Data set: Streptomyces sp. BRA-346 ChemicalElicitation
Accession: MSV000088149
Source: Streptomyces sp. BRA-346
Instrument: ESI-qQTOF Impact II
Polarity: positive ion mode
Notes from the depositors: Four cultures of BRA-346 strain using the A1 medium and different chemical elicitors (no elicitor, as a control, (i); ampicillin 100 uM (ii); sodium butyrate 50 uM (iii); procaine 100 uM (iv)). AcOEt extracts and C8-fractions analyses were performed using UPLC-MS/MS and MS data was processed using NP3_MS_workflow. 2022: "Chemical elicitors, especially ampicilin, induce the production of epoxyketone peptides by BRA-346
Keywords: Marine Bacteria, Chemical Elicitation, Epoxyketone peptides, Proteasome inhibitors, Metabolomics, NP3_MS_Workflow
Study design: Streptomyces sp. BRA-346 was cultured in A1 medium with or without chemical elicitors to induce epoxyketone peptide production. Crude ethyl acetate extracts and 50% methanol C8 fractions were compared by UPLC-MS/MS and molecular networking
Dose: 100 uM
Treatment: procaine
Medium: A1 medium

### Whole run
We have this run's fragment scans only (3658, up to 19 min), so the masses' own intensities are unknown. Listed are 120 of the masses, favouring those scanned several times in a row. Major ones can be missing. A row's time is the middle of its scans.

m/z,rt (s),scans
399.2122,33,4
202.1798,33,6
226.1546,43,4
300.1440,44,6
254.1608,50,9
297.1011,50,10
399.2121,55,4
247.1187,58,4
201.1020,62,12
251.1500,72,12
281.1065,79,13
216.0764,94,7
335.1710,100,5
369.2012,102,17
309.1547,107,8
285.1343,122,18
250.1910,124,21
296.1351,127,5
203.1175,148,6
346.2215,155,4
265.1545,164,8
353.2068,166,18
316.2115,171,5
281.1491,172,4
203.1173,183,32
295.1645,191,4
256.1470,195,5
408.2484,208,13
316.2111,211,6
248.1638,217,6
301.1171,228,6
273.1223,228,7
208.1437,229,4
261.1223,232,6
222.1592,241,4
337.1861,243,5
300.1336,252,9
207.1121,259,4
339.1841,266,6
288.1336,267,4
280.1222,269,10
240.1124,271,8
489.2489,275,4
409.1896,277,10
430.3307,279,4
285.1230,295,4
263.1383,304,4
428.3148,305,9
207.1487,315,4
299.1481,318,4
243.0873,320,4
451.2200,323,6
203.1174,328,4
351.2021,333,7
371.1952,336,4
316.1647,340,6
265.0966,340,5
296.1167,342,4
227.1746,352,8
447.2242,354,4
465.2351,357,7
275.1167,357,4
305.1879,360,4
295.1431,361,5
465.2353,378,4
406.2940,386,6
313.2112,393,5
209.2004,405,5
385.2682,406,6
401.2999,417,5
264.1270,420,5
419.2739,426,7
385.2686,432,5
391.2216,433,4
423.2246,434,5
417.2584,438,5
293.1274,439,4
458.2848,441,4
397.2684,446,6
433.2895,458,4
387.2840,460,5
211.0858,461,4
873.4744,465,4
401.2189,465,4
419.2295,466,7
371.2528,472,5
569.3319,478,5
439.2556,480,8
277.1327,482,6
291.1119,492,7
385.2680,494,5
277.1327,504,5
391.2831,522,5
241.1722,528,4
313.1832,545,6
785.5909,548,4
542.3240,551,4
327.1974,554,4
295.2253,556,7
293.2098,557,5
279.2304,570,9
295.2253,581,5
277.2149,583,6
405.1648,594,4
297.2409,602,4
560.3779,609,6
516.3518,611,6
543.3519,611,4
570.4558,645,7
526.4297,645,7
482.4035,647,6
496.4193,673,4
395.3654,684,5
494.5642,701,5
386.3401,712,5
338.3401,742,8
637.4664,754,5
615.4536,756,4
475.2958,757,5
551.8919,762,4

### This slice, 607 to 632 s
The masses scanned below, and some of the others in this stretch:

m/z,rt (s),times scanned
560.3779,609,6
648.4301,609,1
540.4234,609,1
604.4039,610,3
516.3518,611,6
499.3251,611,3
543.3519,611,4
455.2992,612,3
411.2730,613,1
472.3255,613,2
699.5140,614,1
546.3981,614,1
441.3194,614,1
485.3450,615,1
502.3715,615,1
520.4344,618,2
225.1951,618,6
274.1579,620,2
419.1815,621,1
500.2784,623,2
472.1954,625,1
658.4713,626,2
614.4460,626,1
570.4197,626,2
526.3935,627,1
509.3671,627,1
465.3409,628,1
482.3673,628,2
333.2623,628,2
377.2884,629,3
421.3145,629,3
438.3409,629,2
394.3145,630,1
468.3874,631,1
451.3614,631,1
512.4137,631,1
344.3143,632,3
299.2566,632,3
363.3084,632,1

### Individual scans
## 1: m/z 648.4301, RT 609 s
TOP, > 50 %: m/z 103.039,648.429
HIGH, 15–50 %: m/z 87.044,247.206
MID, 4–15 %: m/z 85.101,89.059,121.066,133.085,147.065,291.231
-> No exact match. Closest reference: Nonoxynol-9, CCCCCCCCCc1ccc(OCCOCCOCCOCCOCCOCCOCCOCCOCCO)cc1 ([M+NH4]+ 634.4525), shifted by +13.9793 (+O -H2). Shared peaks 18, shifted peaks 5. Likely C33H58O11, observed as [M+NH4]+. Reads as CH2 oxidized to a carbonyl. Treat the relationship as a lead only.
Peak formulas, by exact mass:
  85.101 C6H13+
  87.044 C4H7O2+
  89.059 C4H9O2+
  103.039 C4H7O3+
  133.085 C6H13O3+
  147.065 C6H11O4+
  247.206 C17H27O+
  291.231 C19H31O2+
  648.429 precursor

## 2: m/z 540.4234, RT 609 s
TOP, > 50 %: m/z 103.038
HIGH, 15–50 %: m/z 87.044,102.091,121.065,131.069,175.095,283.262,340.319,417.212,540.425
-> Likely formula C31H57NO6 ([M+H]+, ion C31H58NO6+). A better scan would help confirm this.
Peak formulas, by exact mass:
  87.044 C4H7O2+
  102.091 C5H12NO+
  103.038 C4H7O3+
  121.065 C8H9O+
  131.069 C6H11O3+
  175.095 C8H15O4+
  283.262 C18H35O2+
  340.319 C21H42NO2+
  540.425 precursor
Chance of each structure for C31H57NO6 [M+H]+:
  0.18 CCCCCCCCCCCCCCCC(=O)OCCN1C(C)(C)CC(OC(=O)CCC(=O)O)CC1(C)C (in silico)
  0.82 something else

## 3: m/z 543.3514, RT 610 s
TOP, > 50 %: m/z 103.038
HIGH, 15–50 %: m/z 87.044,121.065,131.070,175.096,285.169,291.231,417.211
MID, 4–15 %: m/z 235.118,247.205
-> Likely formula C29H50O9 ([M+H]+, ion C29H51O9+).
Peak formulas, by exact mass:
  87.044 C4H7O2+
  103.038 C4H7O3+
  121.065 C8H9O+
  131.070 C6H11O3+
  175.096 C8H15O4+
  235.118 C10H19O6+
  247.205 C17H27O+
  285.169 C15H25O5+
  291.231 C19H31O2+
  417.211 C20H33O9+ (C9H18 lost)
Chance of each structure for C29H50O9 [M+H]+:
  0.47 CCCCCCCCCc1ccc(OCCOCCOCCOCCOCCOCCOCC(=O)O)cc1
  0.53 something else

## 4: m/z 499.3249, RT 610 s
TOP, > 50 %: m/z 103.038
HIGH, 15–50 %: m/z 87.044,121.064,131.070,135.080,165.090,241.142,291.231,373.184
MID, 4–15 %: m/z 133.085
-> [M+H]+ of C27H46O8; best candidate, uncertain: CCCCCCCCCc1ccc(OCCOCCOCCOCCOCCOCC(=O)O)cc1.
Peak formulas, by exact mass:
  87.044 C4H7O2+
  103.038 C4H7O3+
  121.064 C8H9O+
  131.070 C6H11O3+
  135.080 C9H11O+
  165.090 C10H13O2+
  241.142 C13H21O4+
  291.231 C19H31O2+
  373.184 C18H29O8+ (C9H18 lost)
Chance of each structure for C27H46O8 [M+H]+:
  0.56 CCCCCCCCCc1ccc(OCCOCCOCCOCCOCCOCC(=O)O)cc1
  0.44 something else

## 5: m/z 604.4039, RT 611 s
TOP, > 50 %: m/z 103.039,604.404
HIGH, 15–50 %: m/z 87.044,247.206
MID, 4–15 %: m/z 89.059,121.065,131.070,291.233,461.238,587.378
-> [M+NH4]+ of C31H54O10; a weak lead is CCCCCCCCCc1ccc(OCCOCCOCCOCCOCCOCCOCCOCC(=O)O)cc1 or something close to it.
Peak formulas, by exact mass:
  87.044 C4H7O2+
  89.059 C4H9O2+
  103.039 C4H7O3+
  121.065 C8H9O+
  131.070 C6H11O3+
  247.206 C17H27O+
  291.233 C19H31O2+
  461.238 C22H37O10+ (C9H21N lost)
  587.378 C31H55O10+ (NH3 lost)
  604.404 precursor
Chance of each structure for C31H54O10 [M+NH4]+:
  0.39 CCCCCCCCCc1ccc(OCCOCCOCCOCCOCCOCCOCCOCC(=O)O)cc1
  0.05 CCC(C)CCC(CC)c1ccc(OCCOCCOCCOCCOCCOCCOCCOCC(=O)O)cc1
  0.03 CCCCCCC(C)(C)c1ccc(OCCOCCOCCOCCOCCOCCOCCOCC(=O)O)cc1 (in silico)
  0.53 something else

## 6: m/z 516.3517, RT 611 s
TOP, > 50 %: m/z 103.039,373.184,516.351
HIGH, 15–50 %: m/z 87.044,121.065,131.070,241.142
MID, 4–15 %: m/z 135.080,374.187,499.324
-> Comes out with scan 4, and the two masses fit one molecule, C27H46O8, as [M+H]+ there and [M+NH4]+ here. [M+NH4]+ of C27H46O8; a weak lead is CCCCCCCCCc1ccc(OCCOCCOCCOCCOCCOCC(=O)O)cc1 or something close to it.
Peak formulas, by exact mass:
  87.044 C4H7O2+
  103.039 C4H7O3+
  121.065 C8H9O+
  131.070 C6H11O3+
  135.080 C9H11O+
  241.142 C13H21O4+
  373.184 C18H29O8+ (C9H21N lost)
  499.324 C27H47O8+ (NH3 lost)
  516.351 precursor
Chance of each structure for C27H46O8 [M+NH4]+:
  0.42 CCCCCCCCCc1ccc(OCCOCCOCCOCCOCCOCC(=O)O)cc1
  0.08 CCC(C)CCC(CC)c1ccc(OCCOCCOCCOCCOCCOCC(=O)O)cc1
  0.50 something else

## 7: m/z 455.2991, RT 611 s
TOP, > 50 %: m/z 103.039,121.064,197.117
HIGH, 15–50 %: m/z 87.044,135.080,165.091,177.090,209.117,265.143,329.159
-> Likely formula C25H42O7 ([M+H]+, ion C25H43O7+).
Peak formulas, by exact mass:
  87.044 C4H7O2+
  103.039 C4H7O3+
  121.064 C8H9O+
  135.080 C9H11O+
  165.091 C10H13O2+
  177.090 C11H13O2+
  197.117 C11H17O3+
  209.117 C12H17O3+
  265.143 C15H21O4+ (C10H22O3 lost)
  329.159 C16H25O7+ (C9H18 lost)
Chance of each structure for C25H42O7 [M+H]+:
  0.43 CCCCCCCCCc1ccc(OCCOCCOCCOCCOCC(=O)O)cc1
  0.07 CCC(C)CCC(CC)c1ccc(OCCOCCOCCOCCOCC(=O)O)cc1
  0.50 something else

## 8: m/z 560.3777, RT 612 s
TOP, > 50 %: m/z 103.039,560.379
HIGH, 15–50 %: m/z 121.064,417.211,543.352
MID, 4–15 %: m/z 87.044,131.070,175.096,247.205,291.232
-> Comes out with scan 3, and together they fit one molecule, C29H50O9, as [M+H]+ there and [M+NH4]+ here. [M+NH4]+ of C29H50O9; a weak lead is CCCCCCCCCc1ccc(OCCOCCOCCOCCOCCOCCOCC(=O)O)cc1 or something close to it.
Peak formulas, by exact mass:
  87.044 C4H7O2+
  103.039 C4H7O3+
  121.064 C8H9O+
  131.070 C6H11O3+
  175.096 C8H15O4+
  247.205 C17H27O+
  291.232 C19H31O2+
  417.211 C20H33O9+ (C9H21N lost)
  543.352 C29H51O9+ (NH3 lost)
  560.379 precursor
Chance of each structure for C29H50O9 [M+NH4]+:
  0.36 CCCCCCCCCc1ccc(OCCOCCOCCOCCOCCOCCOCC(=O)O)cc1
  0.08 CCC(C)CCC(CC)c1ccc(OCCOCCOCCOCCOCCOCCOCC(=O)O)cc1
  0.56 something else

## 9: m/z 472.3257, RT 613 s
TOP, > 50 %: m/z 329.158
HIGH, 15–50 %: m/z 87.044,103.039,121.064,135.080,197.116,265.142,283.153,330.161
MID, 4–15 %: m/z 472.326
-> Elutes with scan 7, and the two masses fit one molecule, C25H42O7, as [M+H]+ there and [M+NH4]+ here. [M+NH4]+ of C25H42O7; a weak lead is CCCCCCCCCc1ccc(OCCOCCOCCOCCOCC(=O)O)cc1 or something close to it.
Peak formulas, by exact mass:
  87.044 C4H7O2+
  103.039 C4H7O3+
  121.064 C8H9O+
  135.080 C9H11O+
  197.116 C11H17O3+
  283.153 C15H23O5+ (C10H23NO2 lost)
  329.158 C16H25O7+ (C9H21N lost)
  472.326 precursor
Chance of each structure for C25H42O7 [M+NH4]+:
  0.21 CCCCCCCCCc1ccc(OCCOCCOCCOCCOCC(=O)O)cc1
  0.09 CCC(C)CCC(CC)c1ccc(OCCOCCOCCOCCOCC(=O)O)cc1
  0.05 CCCCCCC(C)(C)c1ccc(OCCOCCOCCOCCOCC(=O)O)cc1 (in silico)
  0.65 something else

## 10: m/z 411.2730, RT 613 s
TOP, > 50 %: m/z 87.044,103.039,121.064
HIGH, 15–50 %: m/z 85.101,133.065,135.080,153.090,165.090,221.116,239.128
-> [M+H]+ of C23H38O6; a weak lead is 2-[2-[2-[2-(4-nonylphenoxy)ethoxy]ethoxy]ethoxy]acetic acid, CCCCCCCCCc1ccc(OCCOCCOCCOCC(=O)O)cc1 or something close to it.
Peak formulas, by exact mass:
  85.101 C6H13+
  87.044 C4H7O2+
  103.039 C4H7O3+
  121.064 C8H9O+
  133.065 C9H9O+
  135.080 C9H11O+
  153.090 C9H13O2+
  165.090 C10H13O2+
  221.116 C13H17O3+ (C10H22O3 lost)
  239.128 C13H19O4+ (C10H20O2 lost)
Chance of each structure for C23H38O6 [M+H]+:
  0.29 2-[2-[2-[2-(4-nonylphenoxy)ethoxy]ethoxy]ethoxy]acetic acid, CCCCCCCCCc1ccc(OCCOCCOCCOCC(=O)O)cc1
  0.06 CCC(C)CCC(CC)c1ccc(OCCOCCOCCOCC(=O)O)cc1
  0.65 something else

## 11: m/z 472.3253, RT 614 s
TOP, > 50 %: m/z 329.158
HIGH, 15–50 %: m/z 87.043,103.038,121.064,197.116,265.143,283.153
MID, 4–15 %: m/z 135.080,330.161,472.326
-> Elutes with scan 7, and together they fit one molecule, C25H42O7, as [M+H]+ there and [M+NH4]+ here. [M+NH4]+ of C25H42O7; a weak lead is CCCCCCCCCc1ccc(OCCOCCOCCOCCOCC(=O)O)cc1 or something close to it.
Peak formulas, by exact mass:
  87.043 C4H7O2+
  103.038 C4H7O3+
  121.064 C8H9O+
  135.080 C9H11O+
  197.116 C11H17O3+
  283.153 C15H23O5+ (C10H23NO2 lost)
  329.158 C16H25O7+ (C9H21N lost)
  472.326 precursor
Chance of each structure for C25H42O7 [M+NH4]+:
  0.21 CCCCCCCCCc1ccc(OCCOCCOCCOCCOCC(=O)O)cc1
  0.09 CCC(C)CCC(CC)c1ccc(OCCOCCOCCOCCOCC(=O)O)cc1
  0.05 CCCCCCC(C)(C)c1ccc(OCCOCCOCCOCCOCC(=O)O)cc1 (in silico)
  0.65 something else

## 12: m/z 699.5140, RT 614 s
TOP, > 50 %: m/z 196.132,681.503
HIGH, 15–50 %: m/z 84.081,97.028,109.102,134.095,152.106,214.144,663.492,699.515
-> Tentative formulas, best first: C38H71N2O9+, score 0.37. Precursor loses H2O to 681.503, 2 H2O to 663.492. By mass alone: 109.102 C8H13+, 84.081 C5H10N+. Often a marker: 84.081 (lysine or pipecolate immonium); isomers are possible.

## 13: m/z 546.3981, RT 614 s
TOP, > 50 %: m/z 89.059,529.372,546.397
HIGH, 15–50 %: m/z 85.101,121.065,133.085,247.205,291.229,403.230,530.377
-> [M+NH4]+ of C29H52O8; best candidate, uncertain: CCCCCCCCCc1ccc(OCCOCCOCCOCCOCCOCCOCCO)cc1.
Peak formulas, by exact mass:
  85.101 C6H13+
  121.065 C8H9O+
  247.205 C17H27O+
  291.229 C19H31O2+
  403.230 C20H35O8+ (C9H21N lost)
  529.372 C29H53O8+ (NH3 lost)
  546.397 precursor
Chance of each structure for C29H52O8 [M+NH4]+:
  0.54 CCCCCCCCCc1ccc(OCCOCCOCCOCCOCCOCCOCCO)cc1
  0.09 CCCCCCC(C)(C)c1ccc(OCCOCCOCCOCCOCCOCCOCCO)cc1
  0.04 CCC(C)CCC(CC)c1ccc(OCCOCCOCCOCCOCCOCCOCCO)cc1
  0.33 something else

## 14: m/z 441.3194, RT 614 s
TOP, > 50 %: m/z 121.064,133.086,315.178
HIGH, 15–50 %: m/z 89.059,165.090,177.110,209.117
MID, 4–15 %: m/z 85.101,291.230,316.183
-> Likely formula C25H44O6 ([M+H]+, ion C25H45O6+).
Peak formulas, by exact mass:
  85.101 C6H13+
  121.064 C8H9O+
  165.090 C10H13O2+
  209.117 C12H17O3+
  291.230 C19H31O2+ (C6H14O4 lost)
  315.178 C16H27O6+ (C9H18 lost)
Chance of each structure for C25H44O6 [M+H]+:
  0.23 CCCCCCC(C)(C)c1ccc(OCCOCCOCCOCCOCCO)cc1
  0.22 CCCCCCCCCc1ccc(OCCOCCOCCOCCOCCO)cc1
  0.55 something else

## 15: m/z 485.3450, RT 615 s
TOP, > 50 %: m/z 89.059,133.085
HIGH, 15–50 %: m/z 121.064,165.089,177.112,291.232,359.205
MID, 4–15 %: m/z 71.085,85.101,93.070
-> [M+H]+ of C27H48O7; a weak lead is CCCCCCCCCc1ccc(OCCOCCOCCOCCOCCOCCO)cc1 or something close to it.
Peak formulas, by exact mass:
  71.085 C5H11+
  85.101 C6H13+
  93.070 C7H9+
  121.064 C8H9O+
  165.089 C10H13O2+
  291.232 C19H31O2+ (C8H18O5 lost)
  359.205 C18H31O7+ (C9H18 lost)
Chance of each structure for C27H48O7 [M+H]+:
  0.12 CCCCCCCCCc1ccc(OCCOCCOCCOCCOCCOCCO)cc1
  0.12 CCCCCCC(C)(C)c1ccc(OCCOCCOCCOCCOCCOCCO)cc1
  0.76 something else

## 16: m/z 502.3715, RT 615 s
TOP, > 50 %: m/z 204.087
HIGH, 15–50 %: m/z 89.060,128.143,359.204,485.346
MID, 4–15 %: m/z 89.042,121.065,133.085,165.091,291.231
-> Appears at about the same time as scan 15, and the two masses fit one molecule, C27H48O7, as [M+H]+ there and [M+NH4]+ here. That would make the ion C27H52NO7+.
Peak formulas, by exact mass:
  121.065 C8H9O+
  165.091 C10H13O2+
  204.087 C8H14NO5+
  359.204 C18H31O7+ (C9H21N lost)
  485.346 C27H49O7+ (NH3 lost)

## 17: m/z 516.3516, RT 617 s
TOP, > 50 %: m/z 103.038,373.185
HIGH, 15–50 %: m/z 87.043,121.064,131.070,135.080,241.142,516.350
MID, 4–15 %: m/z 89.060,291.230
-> Appears at about the same time as scan 4, and the two masses fit one molecule, C27H46O8, as [M+H]+ there and [M+NH4]+ here. [M+NH4]+ of C27H46O8; a weak lead is CCCCCCCCCc1ccc(OCCOCCOCCOCCOCCOCC(=O)O)cc1 or something close to it.
Peak formulas, by exact mass:
  87.043 C4H7O2+
  103.038 C4H7O3+
  121.064 C8H9O+
  131.070 C6H11O3+
  135.080 C9H11O+
  241.142 C13H21O4+
  291.230 C19H31O2+
  373.185 C18H29O8+ (C9H21N lost)
  516.350 precursor
Chance of each structure for C27H46O8 [M+NH4]+:
  0.42 CCCCCCCCCc1ccc(OCCOCCOCCOCCOCCOCC(=O)O)cc1
  0.08 CCC(C)CCC(CC)c1ccc(OCCOCCOCCOCCOCCOCC(=O)O)cc1
  0.50 something else

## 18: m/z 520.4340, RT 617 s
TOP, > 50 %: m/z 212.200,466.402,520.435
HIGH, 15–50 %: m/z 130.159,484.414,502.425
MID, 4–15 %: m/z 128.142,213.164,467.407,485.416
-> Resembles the [M+H]+ spectrum of a known compound (CCCCCCNC(=O)CCC(C)C1CCC2C3C(O)CC4CC(O)CCC4(C)C3CC(O)C12C, m/z 492.4047); the precursor differs by +C2H4. (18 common, 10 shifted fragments) Likely C32H57NO4, observed as [M+H]+. The scaffold is a hypothesis.
Peak formulas, by exact mass:
  130.159 C8H20N+
  212.200 C13H26NO+
  213.164 C16H21+
  466.402 C32H52NO+ (3 H2O lost)
  484.414 C32H54NO2+ (2 H2O lost)
  502.425 C32H56NO3+ (H2O lost)
  520.435 precursor

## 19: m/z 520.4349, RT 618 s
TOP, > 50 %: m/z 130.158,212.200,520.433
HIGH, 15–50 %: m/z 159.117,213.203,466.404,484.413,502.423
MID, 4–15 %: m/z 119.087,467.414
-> [M+H]+ of C32H57NO4; a weak lead is CCCCCCCCNC(=O)CCC(C)C1CCC2C3C(O)CC4CC(O)CCC4(C)C3CC(O)C12C or something close to it. Class: Steroids and steroid derivatives.
Peak formulas, by exact mass:
  130.158 C8H20N+
  159.117 C12H15+
  212.200 C13H26NO+
  466.404 C32H52NO+ (3 H2O lost)
  467.414 C32H53NO+•
  484.413 C32H54NO2+ (2 H2O lost)
  502.423 C32H56NO3+ (H2O lost)
  520.433 precursor
Chance of each structure for C32H57NO4 [M+H]+:
  0.28 CCCCCCCCNC(=O)CCC(C)C1CCC2C3C(O)CC4CC(O)CCC4(C)C3CC(O)C12C
  0.06 CCCCCCCCNC(=O)CCC(C)C1CCC2C3C(O)C(O)C4CC(O)CCC4(C)C3CCC12C (in silico)
  0.03 CCCCCCCCNC(=O)CCC(C)C1C(O)CC2C3C(O)CC4CC(O)CCC4(C)C3CCC21C (in silico)
  0.63 something else

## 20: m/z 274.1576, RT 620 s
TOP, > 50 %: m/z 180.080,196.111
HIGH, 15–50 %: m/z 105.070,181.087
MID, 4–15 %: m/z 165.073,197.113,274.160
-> [M+H]+ of C20H19N; best candidate, uncertain: N-phenyl-2-(1-phenylethyl)aniline, CC(c1ccccc1)c1ccccc1Nc1ccccc1. Class: Benzene and substituted derivatives.
Peak formulas, by exact mass:
  105.070 C8H9+ (C12H11N lost)
  180.080 C13H10N+ (C7H10 lost)
  181.087 C13H11N+•
  196.111 C14H14N+ (C6H6 lost)
  274.160 precursor
Chance of each structure for C20H19N [M+H]+:
  0.68 N-phenyl-2-(1-phenylethyl)aniline, CC(c1ccccc1)c1ccccc1Nc1ccccc1
  0.32 something else

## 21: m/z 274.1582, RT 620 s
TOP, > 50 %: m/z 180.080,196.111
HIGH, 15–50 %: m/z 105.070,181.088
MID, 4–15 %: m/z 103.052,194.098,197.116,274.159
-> [M+H]+ of C20H19N; best candidate, uncertain: N-phenyl-2-(1-phenylethyl)aniline, CC(c1ccccc1)c1ccccc1Nc1ccccc1. Class: Benzene and substituted derivatives.
Peak formulas, by exact mass:
  105.070 C8H9+ (C12H11N lost)
  180.080 C13H10N+ (C7H10 lost)
  181.088 C13H11N+•
  196.111 C14H14N+ (C6H6 lost)
  274.159 precursor
Chance of each structure for C20H19N [M+H]+:
  0.68 N-phenyl-2-(1-phenylethyl)aniline, CC(c1ccccc1)c1ccccc1Nc1ccccc1
  0.32 something else

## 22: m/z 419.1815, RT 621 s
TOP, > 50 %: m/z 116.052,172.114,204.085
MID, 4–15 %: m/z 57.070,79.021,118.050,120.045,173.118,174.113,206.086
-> Ion formula probably C22H31N2O2S2+.
Peak formulas, by exact mass:
  57.070 C4H9+
  79.021 C2H7OS+
  116.052 C5H10NS+
  120.045 C7H6NO+
  172.114 C9H18NS+
  204.085 C9H18NS2+

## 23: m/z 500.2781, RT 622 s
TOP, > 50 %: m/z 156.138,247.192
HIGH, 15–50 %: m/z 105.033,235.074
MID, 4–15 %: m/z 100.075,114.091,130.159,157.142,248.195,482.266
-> Tentative formulas, best first: C24H42N3O6S+, score 0.14.

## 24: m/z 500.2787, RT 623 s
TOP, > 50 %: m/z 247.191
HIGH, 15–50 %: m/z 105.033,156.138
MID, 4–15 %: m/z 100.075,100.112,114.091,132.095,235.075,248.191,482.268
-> By mass alone: 100.112 C6H14N+.

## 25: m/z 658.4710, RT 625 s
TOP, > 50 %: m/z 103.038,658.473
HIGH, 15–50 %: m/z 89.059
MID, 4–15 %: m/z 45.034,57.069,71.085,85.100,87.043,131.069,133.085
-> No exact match. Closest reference: Polidocanol, CCCCCCCCCCCCOCCOCCOCCOCCOCCOCCOCCOCCOCCO ([M+NH4]+ 600.4681), shifted by +58.0055 (+C2H2O2). 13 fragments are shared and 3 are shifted. Ion C32H68NO12+, neutral C32H64O12. The scaffold is a hypothesis.
Peak formulas, by exact mass:
  45.034 C2H5O+
  57.069 C4H9+
  71.085 C5H11+
  85.100 C6H13+
  87.043 C4H7O2+
  89.059 C4H9O2+
  103.038 C4H7O3+
  131.069 C6H11O3+
  133.085 C6H13O3+
  658.473 precursor

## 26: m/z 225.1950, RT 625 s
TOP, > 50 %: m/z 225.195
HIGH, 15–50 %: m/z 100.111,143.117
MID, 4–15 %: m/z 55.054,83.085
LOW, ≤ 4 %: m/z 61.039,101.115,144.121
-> Dicyclohexylurea, O=C(NC1CCCCC1)NC1CCCCC1; C13H24N2O, [M+H]+. No standard was run.
Peak formulas, by exact mass:
  55.054 C4H7+ (C9H18N2O lost)
  83.085 C6H11+ from *C1CCCCC1
  100.111 C6H14N+ from *NC1CCCCC1
  143.117 C7H15N2O+ from *NC(=O)NC1CCCCC1
  225.195 precursor
Chance of each structure for C13H24N2O [M+H]+:
  0.99 Dicyclohexylurea, O=C(NC1CCCCC1)NC1CCCCC1
  0.01 something else

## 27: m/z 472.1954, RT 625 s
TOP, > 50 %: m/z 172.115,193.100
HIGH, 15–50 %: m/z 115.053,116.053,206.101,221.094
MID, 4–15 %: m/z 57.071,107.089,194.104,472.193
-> By mass alone: 57.071 C4H9+.

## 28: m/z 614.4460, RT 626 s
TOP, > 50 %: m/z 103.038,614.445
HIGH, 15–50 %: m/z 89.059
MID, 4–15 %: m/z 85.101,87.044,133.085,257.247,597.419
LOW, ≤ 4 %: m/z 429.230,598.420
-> [M+NH4]+ of C30H60O11; a weak lead is CCCCCCCCCCCCOCCOCCOCCOCCOCCOCCOCCOCCOCC(=O)O or something close to it.
Peak formulas, by exact mass:
  85.101 C6H13+
  87.044 C4H7O2+
  89.059 C4H9O2+
  103.038 C4H7O3+
  133.085 C6H13O3+
  257.247 C16H33O2+
  429.230 C18H37O11+ (C12H27N lost)
  597.419 C30H61O11+ (NH3 lost)
  614.445 precursor

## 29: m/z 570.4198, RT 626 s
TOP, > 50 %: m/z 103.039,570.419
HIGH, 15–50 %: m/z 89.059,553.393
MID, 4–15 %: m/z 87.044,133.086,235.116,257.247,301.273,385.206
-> [M+NH4]+ of C28H56O10; a weak lead is CCCCCCCCCCCCOCCOCCOCCOCCOCCOCCOCCOCC(=O)O or something close to it.
Peak formulas, by exact mass:
  87.044 C4H7O2+
  89.059 C4H9O2+
  103.039 C4H7O3+
  133.086 C6H13O3+
  235.116 C10H19O6+
  257.247 C16H33O2+
  301.273 C18H37O3+
  385.206 C16H33O10+ (C12H27N lost)
  553.393 C28H57O10+ (NH3 lost)
  570.419 precursor

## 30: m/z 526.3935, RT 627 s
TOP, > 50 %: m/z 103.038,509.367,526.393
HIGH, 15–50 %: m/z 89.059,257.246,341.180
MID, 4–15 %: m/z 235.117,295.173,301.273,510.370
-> Ion formula probably C26H56NO9+. Another ion of the same compound would help confirm this.
Peak formulas, by exact mass:
  89.059 C4H9O2+
  103.038 C4H7O3+
  235.117 C10H19O6+
  257.246 C16H33O2+
  295.173 C13H27O7+
  301.273 C18H37O3+
  341.180 C14H29O9+ (C12H27N lost)
  509.367 C26H53O9+ (NH3 lost)
  526.393 precursor

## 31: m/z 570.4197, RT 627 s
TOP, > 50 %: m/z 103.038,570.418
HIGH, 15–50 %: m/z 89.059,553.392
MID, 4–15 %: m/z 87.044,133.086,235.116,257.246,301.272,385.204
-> [M+NH4]+ of C28H56O10; a weak lead is CCCCCCCCCCCCOCCOCCOCCOCCOCCOCCOCCOCC(=O)O or something close to it. Class: Carboxylic acids and derivatives.
Peak formulas, by exact mass:
  87.044 C4H7O2+
  89.059 C4H9O2+
  103.038 C4H7O3+
  133.086 C6H13O3+
  235.116 C10H19O6+
  257.246 C16H33O2+
  301.272 C18H37O3+
  385.204 C16H33O10+ (C12H27N lost)
  553.392 C28H57O10+ (NH3 lost)
  570.418 precursor

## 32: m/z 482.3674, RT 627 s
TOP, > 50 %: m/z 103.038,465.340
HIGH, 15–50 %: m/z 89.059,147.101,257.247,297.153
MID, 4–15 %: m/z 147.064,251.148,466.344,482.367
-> Likely 3,6,9,12,15,18-Hexaoxatriacontanoic acid, CCCCCCCCCCCCOCCOCCOCCOCCOCCOCC(=O)O or a close isomer (C24H48O8, [M+NH4]+).
Peak formulas, by exact mass:
  89.059 C4H9O2+
  103.038 C4H7O3+
  147.064 C6H11O4+
  147.101 C7H15O3+
  251.148 C11H23O6+
  257.247 C16H33O2+
  297.153 C12H25O8+ (C12H27N lost)
  465.340 C24H49O8+ (NH3 lost)
  482.367 precursor

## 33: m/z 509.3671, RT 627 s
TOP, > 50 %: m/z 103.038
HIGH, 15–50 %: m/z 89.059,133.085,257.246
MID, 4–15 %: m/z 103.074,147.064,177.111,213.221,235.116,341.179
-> Likely formula C26H52O9 ([M+H]+, ion C26H53O9+).
Peak formulas, by exact mass:
  89.059 C4H9O2+
  103.038 C4H7O3+
  103.074 C5H11O2+
  133.085 C6H13O3+
  147.064 C6H11O4+
  177.111 C8H17O4+
  213.221 C14H29O+
  235.116 C10H19O6+
  257.246 C16H33O2+
  341.179 C14H29O9+ (C12H24 lost)

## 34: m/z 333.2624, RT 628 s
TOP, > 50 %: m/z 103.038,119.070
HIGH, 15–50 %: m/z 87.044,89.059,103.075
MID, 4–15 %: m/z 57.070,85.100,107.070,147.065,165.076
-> Likely formula C18H36O5 ([M+H]+, ion C18H37O5+).
Peak formulas, by exact mass:
  57.070 C4H9+
  85.100 C6H13+
  87.044 C4H7O2+
  103.038 C4H7O3+
  103.075 C5H11O2+
  107.070 C4H11O3+
  119.070 C5H11O3+
  147.065 C6H11O4+ (C12H26O lost)
  165.076 C6H13O5+ (C12H24 lost)

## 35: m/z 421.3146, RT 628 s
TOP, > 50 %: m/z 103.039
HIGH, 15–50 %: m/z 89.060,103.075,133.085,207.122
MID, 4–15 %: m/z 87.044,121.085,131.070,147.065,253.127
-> [M+H]+ of C22H44O7; a weak lead is 3,6,9,12,15-Pentaoxaheptacosanoicacid, CCCCCCCCCCCCOCCOCCOCCOCCOCC(=O)O or something close to it.
Peak formulas, by exact mass:
  87.044 C4H7O2+
  89.060 C4H9O2+
  103.039 C4H7O3+
  103.075 C5H11O2+
  121.085 C5H13O3+
  131.070 C6H11O3+
  133.085 C6H13O3+
  147.065 C6H11O4+
  207.122 C9H19O5+
  253.127 C10H21O7+ (C12H24 lost)

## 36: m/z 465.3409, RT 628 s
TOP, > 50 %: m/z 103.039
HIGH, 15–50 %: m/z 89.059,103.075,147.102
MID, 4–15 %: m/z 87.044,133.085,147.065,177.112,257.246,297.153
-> Appears at about the same time as scan 32, and the two masses fit one molecule, C24H48O8, as [M+NH4]+ there and [M+H]+ here. Likely 3,6,9,12,15,18-Hexaoxatriacontanoic acid, CCCCCCCCCCCCOCCOCCOCCOCCOCCOCC(=O)O or a close isomer (C24H48O8, [M+H]+).
Peak formulas, by exact mass:
  87.044 C4H7O2+
  89.059 C4H9O2+
  103.039 C4H7O3+
  103.075 C5H11O2+
  133.085 C6H13O3+
  147.065 C6H11O4+
  147.102 C7H15O3+
  177.112 C8H17O4+
  257.246 C16H33O2+
  297.153 C12H25O8+ (C12H24 lost)

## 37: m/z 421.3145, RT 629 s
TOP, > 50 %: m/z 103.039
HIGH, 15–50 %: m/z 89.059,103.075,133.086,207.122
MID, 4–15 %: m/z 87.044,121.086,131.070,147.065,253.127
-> [M+H]+ of C22H44O7; a weak lead is 3,6,9,12,15-Pentaoxaheptacosanoicacid, CCCCCCCCCCCCOCCOCCOCCOCCOCC(=O)O or something close to it.
Peak formulas, by exact mass:
  87.044 C4H7O2+
  89.059 C4H9O2+
  103.039 C4H7O3+
  103.075 C5H11O2+
  121.086 C5H13O3+
  131.070 C6H11O3+
  133.086 C6H13O3+
  147.065 C6H11O4+
  207.122 C9H19O5+
  253.127 C10H21O7+ (C12H24 lost)

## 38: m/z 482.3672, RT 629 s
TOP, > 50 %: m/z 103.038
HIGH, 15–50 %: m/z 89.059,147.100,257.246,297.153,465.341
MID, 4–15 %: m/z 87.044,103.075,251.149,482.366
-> Likely 3,6,9,12,15,18-Hexaoxatriacontanoic acid, CCCCCCCCCCCCOCCOCCOCCOCCOCCOCC(=O)O or a close isomer (C24H48O8, [M+NH4]+).
Peak formulas, by exact mass:
  87.044 C4H7O2+
  89.059 C4H9O2+
  103.038 C4H7O3+
  103.075 C5H11O2+
  147.100 C7H15O3+
  251.149 C11H23O6+
  257.246 C16H33O2+
  297.153 C12H25O8+ (C12H27N lost)
  465.341 C24H49O8+ (NH3 lost)
  482.366 precursor

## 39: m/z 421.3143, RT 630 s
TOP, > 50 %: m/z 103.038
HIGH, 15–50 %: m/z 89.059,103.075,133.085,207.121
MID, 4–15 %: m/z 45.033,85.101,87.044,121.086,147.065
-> [M+H]+ of C22H44O7; a weak lead is 3,6,9,12,15-Pentaoxaheptacosanoicacid, CCCCCCCCCCCCOCCOCCOCCOCCOCC(=O)O or something close to it.
Peak formulas, by exact mass:
  45.033 C2H5O+
  85.101 C6H13+
  87.044 C4H7O2+
  89.059 C4H9O2+
  103.038 C4H7O3+
  103.075 C5H11O2+
  121.086 C5H13O3+
  133.085 C6H13O3+
  147.065 C6H11O4+
  207.121 C9H19O5+

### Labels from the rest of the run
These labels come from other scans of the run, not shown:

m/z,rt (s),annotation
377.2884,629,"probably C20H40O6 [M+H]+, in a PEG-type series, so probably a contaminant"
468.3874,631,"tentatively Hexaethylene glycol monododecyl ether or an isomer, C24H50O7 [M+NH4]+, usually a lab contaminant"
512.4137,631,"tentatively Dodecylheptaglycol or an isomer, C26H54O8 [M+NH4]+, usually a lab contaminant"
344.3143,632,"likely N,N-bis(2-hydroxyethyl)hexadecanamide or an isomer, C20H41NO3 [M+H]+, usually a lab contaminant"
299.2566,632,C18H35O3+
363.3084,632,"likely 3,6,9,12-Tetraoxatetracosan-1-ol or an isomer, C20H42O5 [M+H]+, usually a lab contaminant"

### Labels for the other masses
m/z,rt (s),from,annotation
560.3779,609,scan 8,"tentatively CCCCCCCCCc1ccc(OCCOCCOCCOCCOCCOCCOCC(=O)O)cc1 or an isomer, C29H50O9 [M+NH4]+, usually a lab contaminant"
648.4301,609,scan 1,"probably C33H58O11 [M+NH4]+, in a PEG-type series, so probably a contaminant"
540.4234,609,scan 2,probably C31H57NO6 [M+H]+
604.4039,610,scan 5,"tentatively CCCCCCCCCc1ccc(OCCOCCOCCOCCOCCOCCOCCOCC(=O)O)cc1 or an isomer, C31H54O10 [M+NH4]+, usually a lab contaminant"
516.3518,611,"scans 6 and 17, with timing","probably [M+NH4]+ of the molecule that gives 499.3251 (tentatively CCCCCCCCCc1ccc(OCCOCCOCCOCCOCCOCC(=O)O)cc1), usually a lab contaminant"
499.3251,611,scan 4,"tentatively CCCCCCCCCc1ccc(OCCOCCOCCOCCOCCOCC(=O)O)cc1, C27H46O8 [M+H]+, usually a lab contaminant"
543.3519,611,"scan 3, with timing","probably [M+H]+ of the molecule that gives 560.3779 (C29H50O9), usually a lab contaminant"
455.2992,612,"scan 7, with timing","probably [M+H]+ of the molecule that gives 472.3255 (tentatively CCCCCCCCCc1ccc(OCCOCCOCCOCCOCC(=O)O)cc1 or an isomer), usually a lab contaminant"
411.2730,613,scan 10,"tentatively 2-[2-[2-[2-(4-nonylphenoxy)ethoxy]ethoxy]ethoxy]acetic acid or an isomer, C23H38O6 [M+H]+, usually a lab contaminant"
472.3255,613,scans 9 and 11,"tentatively CCCCCCCCCc1ccc(OCCOCCOCCOCCOCC(=O)O)cc1 or an isomer, C25H42O7 [M+NH4]+, usually a lab contaminant"
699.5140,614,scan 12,not assigned
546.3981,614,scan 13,"tentatively CCCCCCCCCc1ccc(OCCOCCOCCOCCOCCOCCOCCO)cc1, C29H52O8 [M+NH4]+, usually a lab contaminant"
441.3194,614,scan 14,probably C25H44O6 [M+H]+
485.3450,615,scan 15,"tentatively CCCCCCCCCc1ccc(OCCOCCOCCOCCOCCOCCO)cc1 or an isomer, C27H48O7 [M+H]+, usually a lab contaminant"
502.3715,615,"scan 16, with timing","probably [M+NH4]+ of the molecule that gives 485.3450 (tentatively CCCCCCCCCc1ccc(OCCOCCOCCOCCOCCOCCO)cc1 or an isomer), usually a lab contaminant"
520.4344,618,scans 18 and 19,"tentatively CCCCCCCCNC(=O)CCC(C)C1CCC2C3C(O)CC4CC(O)CCC4(C)C3CC(O)C12C or an isomer, C32H57NO4 [M+H]+"
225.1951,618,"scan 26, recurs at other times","Dicyclohexylurea, C13H24N2O [M+H]+, usually a lab contaminant (perhaps background, or a peak's tail)"
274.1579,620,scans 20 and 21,"tentatively N-phenyl-2-(1-phenylethyl)aniline, C20H19N [M+H]+, usually a lab contaminant"
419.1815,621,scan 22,tentatively C22H31N2O2S2+
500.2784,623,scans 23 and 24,not assigned
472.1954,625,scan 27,not assigned
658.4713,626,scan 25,"probably C32H64O12 [M+NH4]+, in a PEG-type series, so probably a contaminant"
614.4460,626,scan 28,"tentatively CCCCCCCCCCCCOCCOCCOCCOCCOCCOCCOCCOCCOCC(=O)O or an isomer, C30H60O11 [M+NH4]+, usually a lab contaminant"
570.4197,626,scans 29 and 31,"tentatively CCCCCCCCCCCCOCCOCCOCCOCCOCCOCCOCCOCC(=O)O or an isomer, C28H56O10 [M+NH4]+, usually a lab contaminant"
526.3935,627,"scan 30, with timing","probably [M+NH4]+ of the molecule that gives 509.3671 (C26H52O9), in a PEG-type series, so probably a contaminant"
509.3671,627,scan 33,"probably C26H52O9 [M+H]+, in a PEG-type series, so probably a contaminant"
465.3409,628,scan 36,"likely 3,6,9,12,15,18-Hexaoxatriacontanoic acid or an isomer, C24H48O8 [M+H]+, usually a lab contaminant"
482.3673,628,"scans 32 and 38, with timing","probably [M+NH4]+ of the molecule that gives 465.3409 (likely 3,6,9,12,15,18-Hexaoxatriacontanoic acid or an isomer), usually a lab contaminant"
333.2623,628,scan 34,"probably C18H36O5 [M+H]+, in a PEG-type series, so probably a contaminant"
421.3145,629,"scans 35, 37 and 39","tentatively 3,6,9,12,15-Pentaoxaheptacosanoicacid or an isomer, C22H44O7 [M+H]+, usually a lab contaminant"
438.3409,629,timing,"probably [M+NH4]+ of the molecule that gives 421.3145 (tentatively 3,6,9,12,15-Pentaoxaheptacosanoicacid or an isomer), usually a lab contaminant"
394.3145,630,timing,"probably [M+NH4]+ of the molecule that gives 377.2884 (C20H40O6), in a PEG-type series, so probably a contaminant"
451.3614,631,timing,"probably [M+H]+ of the molecule that gives 468.3874 (tentatively Hexaethylene glycol monododecyl ether or an isomer), usually a lab contaminant"

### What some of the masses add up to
- At 609 s, 2 masses probably come from one molecule, tentatively CCCCCCCCCc1ccc(OCCOCCOCCOCCOCCOCCOCC(=O)O)cc1 or an isomer (C29H50O9), usually a lab contaminant: 560.3779 [M+NH4]+ and 543.3519 [M+H]+.
- At 611 s, 2 masses probably come from one molecule, tentatively CCCCCCCCCc1ccc(OCCOCCOCCOCCOCCOCC(=O)O)cc1 (C27H46O8), usually a lab contaminant: 499.3251 [M+H]+ and 516.3518 [M+NH4]+.
- At 613 s, 2 masses probably come from one molecule, tentatively CCCCCCCCCc1ccc(OCCOCCOCCOCCOCC(=O)O)cc1 or an isomer (C25H42O7), usually a lab contaminant: 472.3255 [M+NH4]+ and 455.2992 [M+H]+.
- At 615 s, 2 masses probably come from one molecule, tentatively CCCCCCCCCc1ccc(OCCOCCOCCOCCOCCOCCO)cc1 or an isomer (C27H48O7), usually a lab contaminant: 485.3450 [M+H]+ and 502.3715 [M+NH4]+.
- At 627 s, 2 masses probably come from one molecule, C26H52O9, in a PEG-type series, so probably a contaminant: 509.3671 [M+H]+ and 526.3935 [M+NH4]+.
- At 628 s, 2 masses probably come from one molecule, likely 3,6,9,12,15,18-Hexaoxatriacontanoic acid or an isomer (C24H48O8), usually a lab contaminant: 465.3409 [M+H]+ and 482.3673 [M+NH4]+.
- At 629 s, 2 masses probably come from one molecule, C20H40O6, in a PEG-type series, so probably a contaminant: 377.2884 [M+H]+ and 394.3145 [M+NH4]+.
- At 629 s, 2 masses probably come from one molecule, tentatively 3,6,9,12,15-Pentaoxaheptacosanoicacid or an isomer (C22H44O7), usually a lab contaminant: 421.3145 [M+H]+ and 438.3409 [M+NH4]+.
- At 631 s, 2 masses probably come from one molecule, tentatively Hexaethylene glycol monododecyl ether or an isomer (C24H50O7), usually a lab contaminant: 468.3874 [M+NH4]+ and 451.3614 [M+H]+.